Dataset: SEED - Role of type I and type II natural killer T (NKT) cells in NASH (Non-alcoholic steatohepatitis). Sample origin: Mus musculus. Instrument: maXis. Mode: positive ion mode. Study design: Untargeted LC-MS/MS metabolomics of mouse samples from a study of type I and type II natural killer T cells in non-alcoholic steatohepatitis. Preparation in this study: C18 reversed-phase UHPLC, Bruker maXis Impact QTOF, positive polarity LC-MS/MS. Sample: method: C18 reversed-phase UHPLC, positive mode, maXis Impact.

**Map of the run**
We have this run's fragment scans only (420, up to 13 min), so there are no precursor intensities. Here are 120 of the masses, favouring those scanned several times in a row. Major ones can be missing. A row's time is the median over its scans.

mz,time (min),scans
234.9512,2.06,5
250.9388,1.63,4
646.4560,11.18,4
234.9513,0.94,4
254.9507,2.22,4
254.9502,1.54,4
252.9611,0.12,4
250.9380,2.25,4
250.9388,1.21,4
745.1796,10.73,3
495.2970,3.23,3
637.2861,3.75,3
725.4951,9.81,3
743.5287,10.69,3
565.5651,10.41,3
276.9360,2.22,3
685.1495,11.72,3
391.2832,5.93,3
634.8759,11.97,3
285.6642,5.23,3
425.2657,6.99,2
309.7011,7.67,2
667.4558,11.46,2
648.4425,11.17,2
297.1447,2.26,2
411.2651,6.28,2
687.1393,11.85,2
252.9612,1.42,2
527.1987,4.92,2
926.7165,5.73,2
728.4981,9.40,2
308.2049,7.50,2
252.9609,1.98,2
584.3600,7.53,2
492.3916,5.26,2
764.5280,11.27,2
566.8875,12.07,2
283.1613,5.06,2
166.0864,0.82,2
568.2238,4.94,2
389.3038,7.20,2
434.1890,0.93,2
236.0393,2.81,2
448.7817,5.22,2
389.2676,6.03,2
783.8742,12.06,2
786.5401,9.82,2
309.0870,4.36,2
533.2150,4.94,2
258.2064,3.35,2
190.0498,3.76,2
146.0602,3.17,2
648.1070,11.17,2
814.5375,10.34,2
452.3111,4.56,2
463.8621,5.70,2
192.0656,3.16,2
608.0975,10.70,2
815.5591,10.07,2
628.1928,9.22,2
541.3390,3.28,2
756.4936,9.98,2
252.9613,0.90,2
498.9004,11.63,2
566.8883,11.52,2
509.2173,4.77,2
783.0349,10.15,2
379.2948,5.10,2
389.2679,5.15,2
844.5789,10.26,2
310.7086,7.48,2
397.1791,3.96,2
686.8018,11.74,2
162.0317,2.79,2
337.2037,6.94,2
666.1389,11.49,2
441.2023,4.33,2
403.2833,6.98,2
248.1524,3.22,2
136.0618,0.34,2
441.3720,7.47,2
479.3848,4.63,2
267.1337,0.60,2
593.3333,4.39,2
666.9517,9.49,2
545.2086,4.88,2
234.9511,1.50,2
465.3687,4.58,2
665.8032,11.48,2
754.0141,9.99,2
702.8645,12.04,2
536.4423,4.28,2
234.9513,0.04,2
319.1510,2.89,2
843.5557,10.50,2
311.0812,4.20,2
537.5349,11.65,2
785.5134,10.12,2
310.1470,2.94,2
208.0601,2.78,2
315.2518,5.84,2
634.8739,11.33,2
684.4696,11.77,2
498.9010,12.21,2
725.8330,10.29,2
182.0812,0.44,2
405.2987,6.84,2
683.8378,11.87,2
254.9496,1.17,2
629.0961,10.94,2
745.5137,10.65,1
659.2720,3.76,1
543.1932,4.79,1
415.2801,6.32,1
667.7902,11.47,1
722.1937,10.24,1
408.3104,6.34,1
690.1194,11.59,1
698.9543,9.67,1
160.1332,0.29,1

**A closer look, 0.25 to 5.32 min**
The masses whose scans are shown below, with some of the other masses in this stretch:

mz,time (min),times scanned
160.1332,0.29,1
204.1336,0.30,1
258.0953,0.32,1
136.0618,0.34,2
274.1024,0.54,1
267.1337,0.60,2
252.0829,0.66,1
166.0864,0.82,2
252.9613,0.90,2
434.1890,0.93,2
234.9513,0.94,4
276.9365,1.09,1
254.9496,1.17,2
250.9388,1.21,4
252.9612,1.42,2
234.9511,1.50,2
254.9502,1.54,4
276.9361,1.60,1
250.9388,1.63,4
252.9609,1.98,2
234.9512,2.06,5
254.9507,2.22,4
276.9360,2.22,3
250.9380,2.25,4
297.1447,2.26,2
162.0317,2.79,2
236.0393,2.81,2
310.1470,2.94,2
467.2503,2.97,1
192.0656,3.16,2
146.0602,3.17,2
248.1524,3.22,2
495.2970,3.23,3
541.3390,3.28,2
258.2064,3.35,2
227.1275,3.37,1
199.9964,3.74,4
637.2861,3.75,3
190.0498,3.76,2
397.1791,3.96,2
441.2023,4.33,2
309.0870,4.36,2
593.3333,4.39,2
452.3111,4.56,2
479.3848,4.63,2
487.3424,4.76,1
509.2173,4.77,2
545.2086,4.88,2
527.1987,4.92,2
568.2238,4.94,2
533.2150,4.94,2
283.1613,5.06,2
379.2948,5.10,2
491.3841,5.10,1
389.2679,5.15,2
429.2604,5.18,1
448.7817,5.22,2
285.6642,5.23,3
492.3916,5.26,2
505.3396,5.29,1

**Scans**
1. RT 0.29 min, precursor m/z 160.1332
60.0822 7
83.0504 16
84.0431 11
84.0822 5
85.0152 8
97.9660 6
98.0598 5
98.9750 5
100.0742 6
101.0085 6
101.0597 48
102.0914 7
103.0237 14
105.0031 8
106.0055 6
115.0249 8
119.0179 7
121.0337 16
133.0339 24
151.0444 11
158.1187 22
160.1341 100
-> The ion is C8H18NO2+.

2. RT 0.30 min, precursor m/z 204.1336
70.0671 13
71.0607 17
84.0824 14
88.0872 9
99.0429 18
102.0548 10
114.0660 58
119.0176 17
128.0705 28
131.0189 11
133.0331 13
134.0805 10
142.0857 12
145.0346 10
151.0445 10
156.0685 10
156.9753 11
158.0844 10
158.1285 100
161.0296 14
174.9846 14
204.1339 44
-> Ion formula probably C8H18N3O3+. This spectrum alone may not be enough to confirm it.
Peak assignments: 71.0607 C3H7N2+ | 88.0872 C3H10N3+ | 102.0548 C4H8NO2+ | 114.0660 C4H8N3O+ (loss of C4H10O2) | 128.0705 C6H10NO2+ (loss of C2H8N2O) | 134.0805 C5H12NO3+ (loss of C3H6N2) | 142.0857 C7H12NO2+ (loss of CH6N2O) | 158.1285 C7H16N3O+ (loss of CH2O2) | 204.1339 C8H18N3O3+ precursor

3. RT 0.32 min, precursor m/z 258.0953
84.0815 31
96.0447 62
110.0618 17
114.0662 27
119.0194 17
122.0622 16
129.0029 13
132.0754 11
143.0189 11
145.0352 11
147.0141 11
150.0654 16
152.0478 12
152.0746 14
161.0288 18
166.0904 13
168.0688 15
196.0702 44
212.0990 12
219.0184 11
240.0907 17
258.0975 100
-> Low-mass fragments fit 84.0815 C5H10N+. No formula scored well. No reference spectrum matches.

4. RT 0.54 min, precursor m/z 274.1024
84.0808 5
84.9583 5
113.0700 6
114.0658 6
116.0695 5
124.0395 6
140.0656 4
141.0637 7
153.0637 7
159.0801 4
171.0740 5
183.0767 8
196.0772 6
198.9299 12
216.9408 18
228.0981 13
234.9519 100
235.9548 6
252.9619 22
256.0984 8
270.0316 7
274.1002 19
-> Neutral losses: CH2O2 to 228.0981. Low-mass fragments fit 116.0695 C5H10NO2+. No formula scored well. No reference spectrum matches.

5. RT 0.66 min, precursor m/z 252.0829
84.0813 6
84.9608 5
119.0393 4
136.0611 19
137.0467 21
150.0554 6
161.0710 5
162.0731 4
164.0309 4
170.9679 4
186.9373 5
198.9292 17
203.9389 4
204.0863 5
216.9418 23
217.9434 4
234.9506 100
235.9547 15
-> Ion formula probably C10H15NNaO5+. Another ion of the same compound would help confirm this. Some main peaks are unassigned, so the spectrum may be mixed.

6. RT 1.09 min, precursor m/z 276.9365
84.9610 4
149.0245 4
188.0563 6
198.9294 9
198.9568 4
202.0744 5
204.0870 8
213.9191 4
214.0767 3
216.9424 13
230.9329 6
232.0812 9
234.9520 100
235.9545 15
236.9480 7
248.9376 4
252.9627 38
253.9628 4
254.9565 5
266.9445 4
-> Reads as inorganic or metal-containing ion.

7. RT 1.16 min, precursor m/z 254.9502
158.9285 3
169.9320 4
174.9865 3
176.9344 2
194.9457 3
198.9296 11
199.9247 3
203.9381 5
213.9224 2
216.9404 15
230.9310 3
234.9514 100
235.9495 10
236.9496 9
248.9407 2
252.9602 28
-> Reads as inorganic or metal-containing ion.

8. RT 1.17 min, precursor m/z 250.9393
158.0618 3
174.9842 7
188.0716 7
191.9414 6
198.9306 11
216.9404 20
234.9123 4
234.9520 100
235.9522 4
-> Reads as inorganic or metal-containing ion.

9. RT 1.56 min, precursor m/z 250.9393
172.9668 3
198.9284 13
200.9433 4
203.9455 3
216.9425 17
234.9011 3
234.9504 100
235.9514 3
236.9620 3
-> Reads as inorganic or metal-containing ion.

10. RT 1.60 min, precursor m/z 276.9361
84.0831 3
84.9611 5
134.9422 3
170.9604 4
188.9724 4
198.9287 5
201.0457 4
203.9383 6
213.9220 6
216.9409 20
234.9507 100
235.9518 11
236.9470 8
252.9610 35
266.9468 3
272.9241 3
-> Reads as inorganic or metal-containing ion.

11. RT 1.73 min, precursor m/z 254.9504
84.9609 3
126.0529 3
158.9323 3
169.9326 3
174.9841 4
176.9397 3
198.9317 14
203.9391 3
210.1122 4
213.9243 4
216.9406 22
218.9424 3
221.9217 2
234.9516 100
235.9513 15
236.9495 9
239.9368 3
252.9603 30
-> Reads as inorganic or metal-containing ion.

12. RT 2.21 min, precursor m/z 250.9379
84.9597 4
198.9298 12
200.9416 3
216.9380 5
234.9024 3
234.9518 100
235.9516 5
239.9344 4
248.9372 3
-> Reads as inorganic or metal-containing ion.

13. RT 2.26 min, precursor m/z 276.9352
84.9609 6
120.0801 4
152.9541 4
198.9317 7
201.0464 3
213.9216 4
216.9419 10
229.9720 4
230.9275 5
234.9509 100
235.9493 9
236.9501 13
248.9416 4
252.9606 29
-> Reads as inorganic or metal-containing ion.

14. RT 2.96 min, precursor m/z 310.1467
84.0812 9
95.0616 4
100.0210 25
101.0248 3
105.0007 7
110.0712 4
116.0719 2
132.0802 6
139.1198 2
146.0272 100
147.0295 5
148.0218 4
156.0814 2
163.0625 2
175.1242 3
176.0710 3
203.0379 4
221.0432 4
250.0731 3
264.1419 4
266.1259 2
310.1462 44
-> Ion C16H24NO3S+, likely [M+H]+ of C16H23NO3S; structure open. A better scan would help confirm this.
Peak assignments: 84.0812 C5H10N+ | 100.0210 C4H6NS+ | 105.0007 C3H5O2S+ | 132.0802 C9H10N+ | 146.0272 C5H8NO2S+ | 148.0218 C8H6NS+ | 310.1462 C16H24NO3S+ precursor
Possible structures for C16H23NO3S [M+H]+ (probability): CCC(C)(C)c1ccc(OCC2NC(C(=O)O)CS2)cc1 (0.21) | Cc1ccc(C(C)(C)C)c(OCC2NC(C(=O)O)CS2)c1 (0.04) | none of these (0.75)

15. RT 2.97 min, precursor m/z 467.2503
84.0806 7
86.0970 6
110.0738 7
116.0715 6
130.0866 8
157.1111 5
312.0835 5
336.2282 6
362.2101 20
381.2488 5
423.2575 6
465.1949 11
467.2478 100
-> Neutral losses: C3H2O3 to 381.2488. Low-mass fragments fit 116.0715 C5H10NO2+, 86.0970 C5H12N+, 84.0806 C5H10N+. No formula scored well. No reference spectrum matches.

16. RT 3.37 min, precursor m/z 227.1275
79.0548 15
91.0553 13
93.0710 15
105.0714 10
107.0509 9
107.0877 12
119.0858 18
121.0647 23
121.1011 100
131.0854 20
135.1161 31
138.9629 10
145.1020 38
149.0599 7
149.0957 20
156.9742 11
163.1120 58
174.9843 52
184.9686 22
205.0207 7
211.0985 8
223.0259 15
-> Ion C12H19O4+, likely [M+H]+ of C12H18O4; structure open.
Peak assignments: 79.0548 C6H7+ | 91.0553 C7H7+ | 93.0710 C7H9+ | 119.0858 C9H11+ | 121.0647 C8H9O+ | 121.1011 C9H13+ | 131.0854 C10H11+ | 135.1161 C10H15+ (loss of C2H4O4) | 145.1020 C11H13+ | 149.0599 C9H9O2+ | 149.0957 C10H13O+ (loss of C2H6O3) | 163.1120 C11H15O+ (loss of CH2O2 + H2O)
Possible structures for C12H18O4 [M+H]+ (probability): 12-hydroxyjasmonic acid, O=C(O)CC1CCC(=O)C1CC=CCCO (0.16) | 5-[4-(5-oxooxolan-2-yl)butyl]oxolan-2-one, O=C1CCC(CCCCC2CCC(=O)O2)O1 (0.10) | 3-(2-oxo-1-oxaspiro[4.5]decan-4-yl)propanoic acid, O=C(O)CCC1CC(=O)OC12CCCCC2 (0.03) | none of these (0.71)

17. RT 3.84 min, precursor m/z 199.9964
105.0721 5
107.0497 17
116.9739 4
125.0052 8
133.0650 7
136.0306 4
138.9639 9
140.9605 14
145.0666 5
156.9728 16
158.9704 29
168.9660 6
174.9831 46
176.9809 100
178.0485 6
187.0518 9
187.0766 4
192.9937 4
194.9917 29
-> Reads as inorganic or metal-containing ion.

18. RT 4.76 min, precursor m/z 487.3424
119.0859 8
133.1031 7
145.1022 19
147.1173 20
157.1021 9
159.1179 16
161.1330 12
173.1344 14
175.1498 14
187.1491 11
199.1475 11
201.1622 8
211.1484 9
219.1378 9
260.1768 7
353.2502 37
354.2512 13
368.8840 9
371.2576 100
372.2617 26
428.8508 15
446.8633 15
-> Ion C30H47O5+, likely [M+H]+ of C30H46O5; structure open.
Peak assignments: 119.0859 C9H11+ | 145.1022 C11H13+ | 147.1173 C11H15+ | 157.1021 C12H13+ | 159.1179 C12H15+ | 161.1330 C12H17+ | 187.1491 C14H19+ | 199.1475 C15H19+ | 201.1622 C15H21+ | 211.1484 C16H19+ | 219.1378 C14H19O2+ | 353.2502 C24H33O2+ | 371.2576 C24H35O3+

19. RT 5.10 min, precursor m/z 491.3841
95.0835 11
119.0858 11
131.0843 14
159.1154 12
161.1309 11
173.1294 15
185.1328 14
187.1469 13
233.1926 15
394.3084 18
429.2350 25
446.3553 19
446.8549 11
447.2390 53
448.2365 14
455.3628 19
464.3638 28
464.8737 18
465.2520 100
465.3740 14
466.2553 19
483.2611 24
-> Neutral losses: 2 H2O to 455.3628. Low-mass fragments fit 119.0858 C9H11+. No formula scored well. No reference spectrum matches.

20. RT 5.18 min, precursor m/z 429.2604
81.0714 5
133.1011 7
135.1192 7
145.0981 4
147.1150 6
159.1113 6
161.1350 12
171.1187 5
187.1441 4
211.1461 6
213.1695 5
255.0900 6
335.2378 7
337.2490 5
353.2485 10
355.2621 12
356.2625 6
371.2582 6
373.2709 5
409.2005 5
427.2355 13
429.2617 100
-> Ion formula probably C24H38NaO5+.
Peak assignments: 133.1011 C10H13+ | 335.2378 C24H31O+ | 337.2490 C22H34NaO+ (loss of C2H4O4) | 353.2485 C24H33O2+ | 429.2617 C24H38NaO5+ precursor

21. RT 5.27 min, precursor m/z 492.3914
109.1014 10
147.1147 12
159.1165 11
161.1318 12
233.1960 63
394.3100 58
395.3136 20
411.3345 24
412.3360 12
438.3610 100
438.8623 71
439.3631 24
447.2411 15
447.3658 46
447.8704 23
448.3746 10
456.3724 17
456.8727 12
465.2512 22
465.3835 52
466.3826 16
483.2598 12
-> Neutral losses: HCN to 465.3835, 2 H2O to 456.3724, 3 H2O to 438.3610. Low-mass fragments fit 109.1014 C8H13+. No formula scored well. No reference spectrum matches.

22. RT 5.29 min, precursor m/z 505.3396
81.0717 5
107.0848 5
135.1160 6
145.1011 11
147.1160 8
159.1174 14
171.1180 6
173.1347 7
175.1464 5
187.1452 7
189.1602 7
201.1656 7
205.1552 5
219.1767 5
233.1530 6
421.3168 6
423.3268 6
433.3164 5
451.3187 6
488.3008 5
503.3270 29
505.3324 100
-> Low-mass fragments fit 159.1174 C12H15+, 145.1011 C11H13+. No formula scored well. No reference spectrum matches.

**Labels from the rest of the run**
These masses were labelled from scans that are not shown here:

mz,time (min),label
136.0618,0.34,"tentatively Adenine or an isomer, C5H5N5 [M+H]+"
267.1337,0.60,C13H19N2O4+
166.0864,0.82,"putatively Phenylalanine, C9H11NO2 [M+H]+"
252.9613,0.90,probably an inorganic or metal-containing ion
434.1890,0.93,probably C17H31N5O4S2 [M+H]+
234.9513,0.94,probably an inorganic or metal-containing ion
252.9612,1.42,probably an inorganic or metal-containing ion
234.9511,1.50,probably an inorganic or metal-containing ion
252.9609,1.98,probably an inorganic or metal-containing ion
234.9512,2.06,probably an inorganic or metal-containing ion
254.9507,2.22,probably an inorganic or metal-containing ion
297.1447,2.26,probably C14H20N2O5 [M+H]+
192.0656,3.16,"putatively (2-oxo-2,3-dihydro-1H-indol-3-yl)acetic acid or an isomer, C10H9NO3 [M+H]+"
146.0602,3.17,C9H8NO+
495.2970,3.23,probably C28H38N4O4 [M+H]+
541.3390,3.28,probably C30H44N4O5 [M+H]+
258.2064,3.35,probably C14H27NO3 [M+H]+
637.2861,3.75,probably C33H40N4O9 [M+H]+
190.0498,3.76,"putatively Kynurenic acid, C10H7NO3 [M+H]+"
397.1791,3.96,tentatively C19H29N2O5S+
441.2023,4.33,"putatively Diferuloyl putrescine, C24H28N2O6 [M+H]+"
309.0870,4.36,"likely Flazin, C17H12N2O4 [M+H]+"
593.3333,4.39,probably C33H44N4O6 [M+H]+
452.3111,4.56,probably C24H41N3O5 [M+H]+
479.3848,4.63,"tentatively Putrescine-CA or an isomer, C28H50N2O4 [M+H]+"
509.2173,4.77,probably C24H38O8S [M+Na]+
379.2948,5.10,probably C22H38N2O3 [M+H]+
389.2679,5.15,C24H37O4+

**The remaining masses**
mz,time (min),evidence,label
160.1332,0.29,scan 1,probably C8H18NO2+
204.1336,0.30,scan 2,tentatively C8H18N3O3+
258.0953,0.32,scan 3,unassigned
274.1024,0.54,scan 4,unassigned
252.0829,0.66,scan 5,tentatively C10H15NNaO5+ (the spectrum may be mixed)
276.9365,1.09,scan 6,probably an inorganic or metal-containing ion
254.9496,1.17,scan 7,probably an inorganic or metal-containing ion
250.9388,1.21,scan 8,probably an inorganic or metal-containing ion
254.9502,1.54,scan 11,probably an inorganic or metal-containing ion
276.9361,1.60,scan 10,probably an inorganic or metal-containing ion
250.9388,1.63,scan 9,probably an inorganic or metal-containing ion
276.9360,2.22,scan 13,probably an inorganic or metal-containing ion
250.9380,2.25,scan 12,probably an inorganic or metal-containing ion
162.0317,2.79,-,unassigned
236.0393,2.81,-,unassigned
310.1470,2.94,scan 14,probably C16H23NO3S [M+H]+
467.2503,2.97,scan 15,unassigned
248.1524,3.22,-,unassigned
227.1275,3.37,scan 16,probably C12H18O4 [M+H]+
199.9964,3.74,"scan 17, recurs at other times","probably an inorganic or metal-containing ion (perhaps background, or a peak's tail)"
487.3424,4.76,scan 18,probably C30H46O5 [M+H]+
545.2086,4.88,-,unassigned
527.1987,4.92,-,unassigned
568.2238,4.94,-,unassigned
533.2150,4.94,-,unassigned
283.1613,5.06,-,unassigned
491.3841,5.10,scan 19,unassigned
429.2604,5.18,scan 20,tentatively C24H38NaO5+
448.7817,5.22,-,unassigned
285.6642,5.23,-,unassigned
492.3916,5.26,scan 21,unassigned
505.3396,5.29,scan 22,unassigned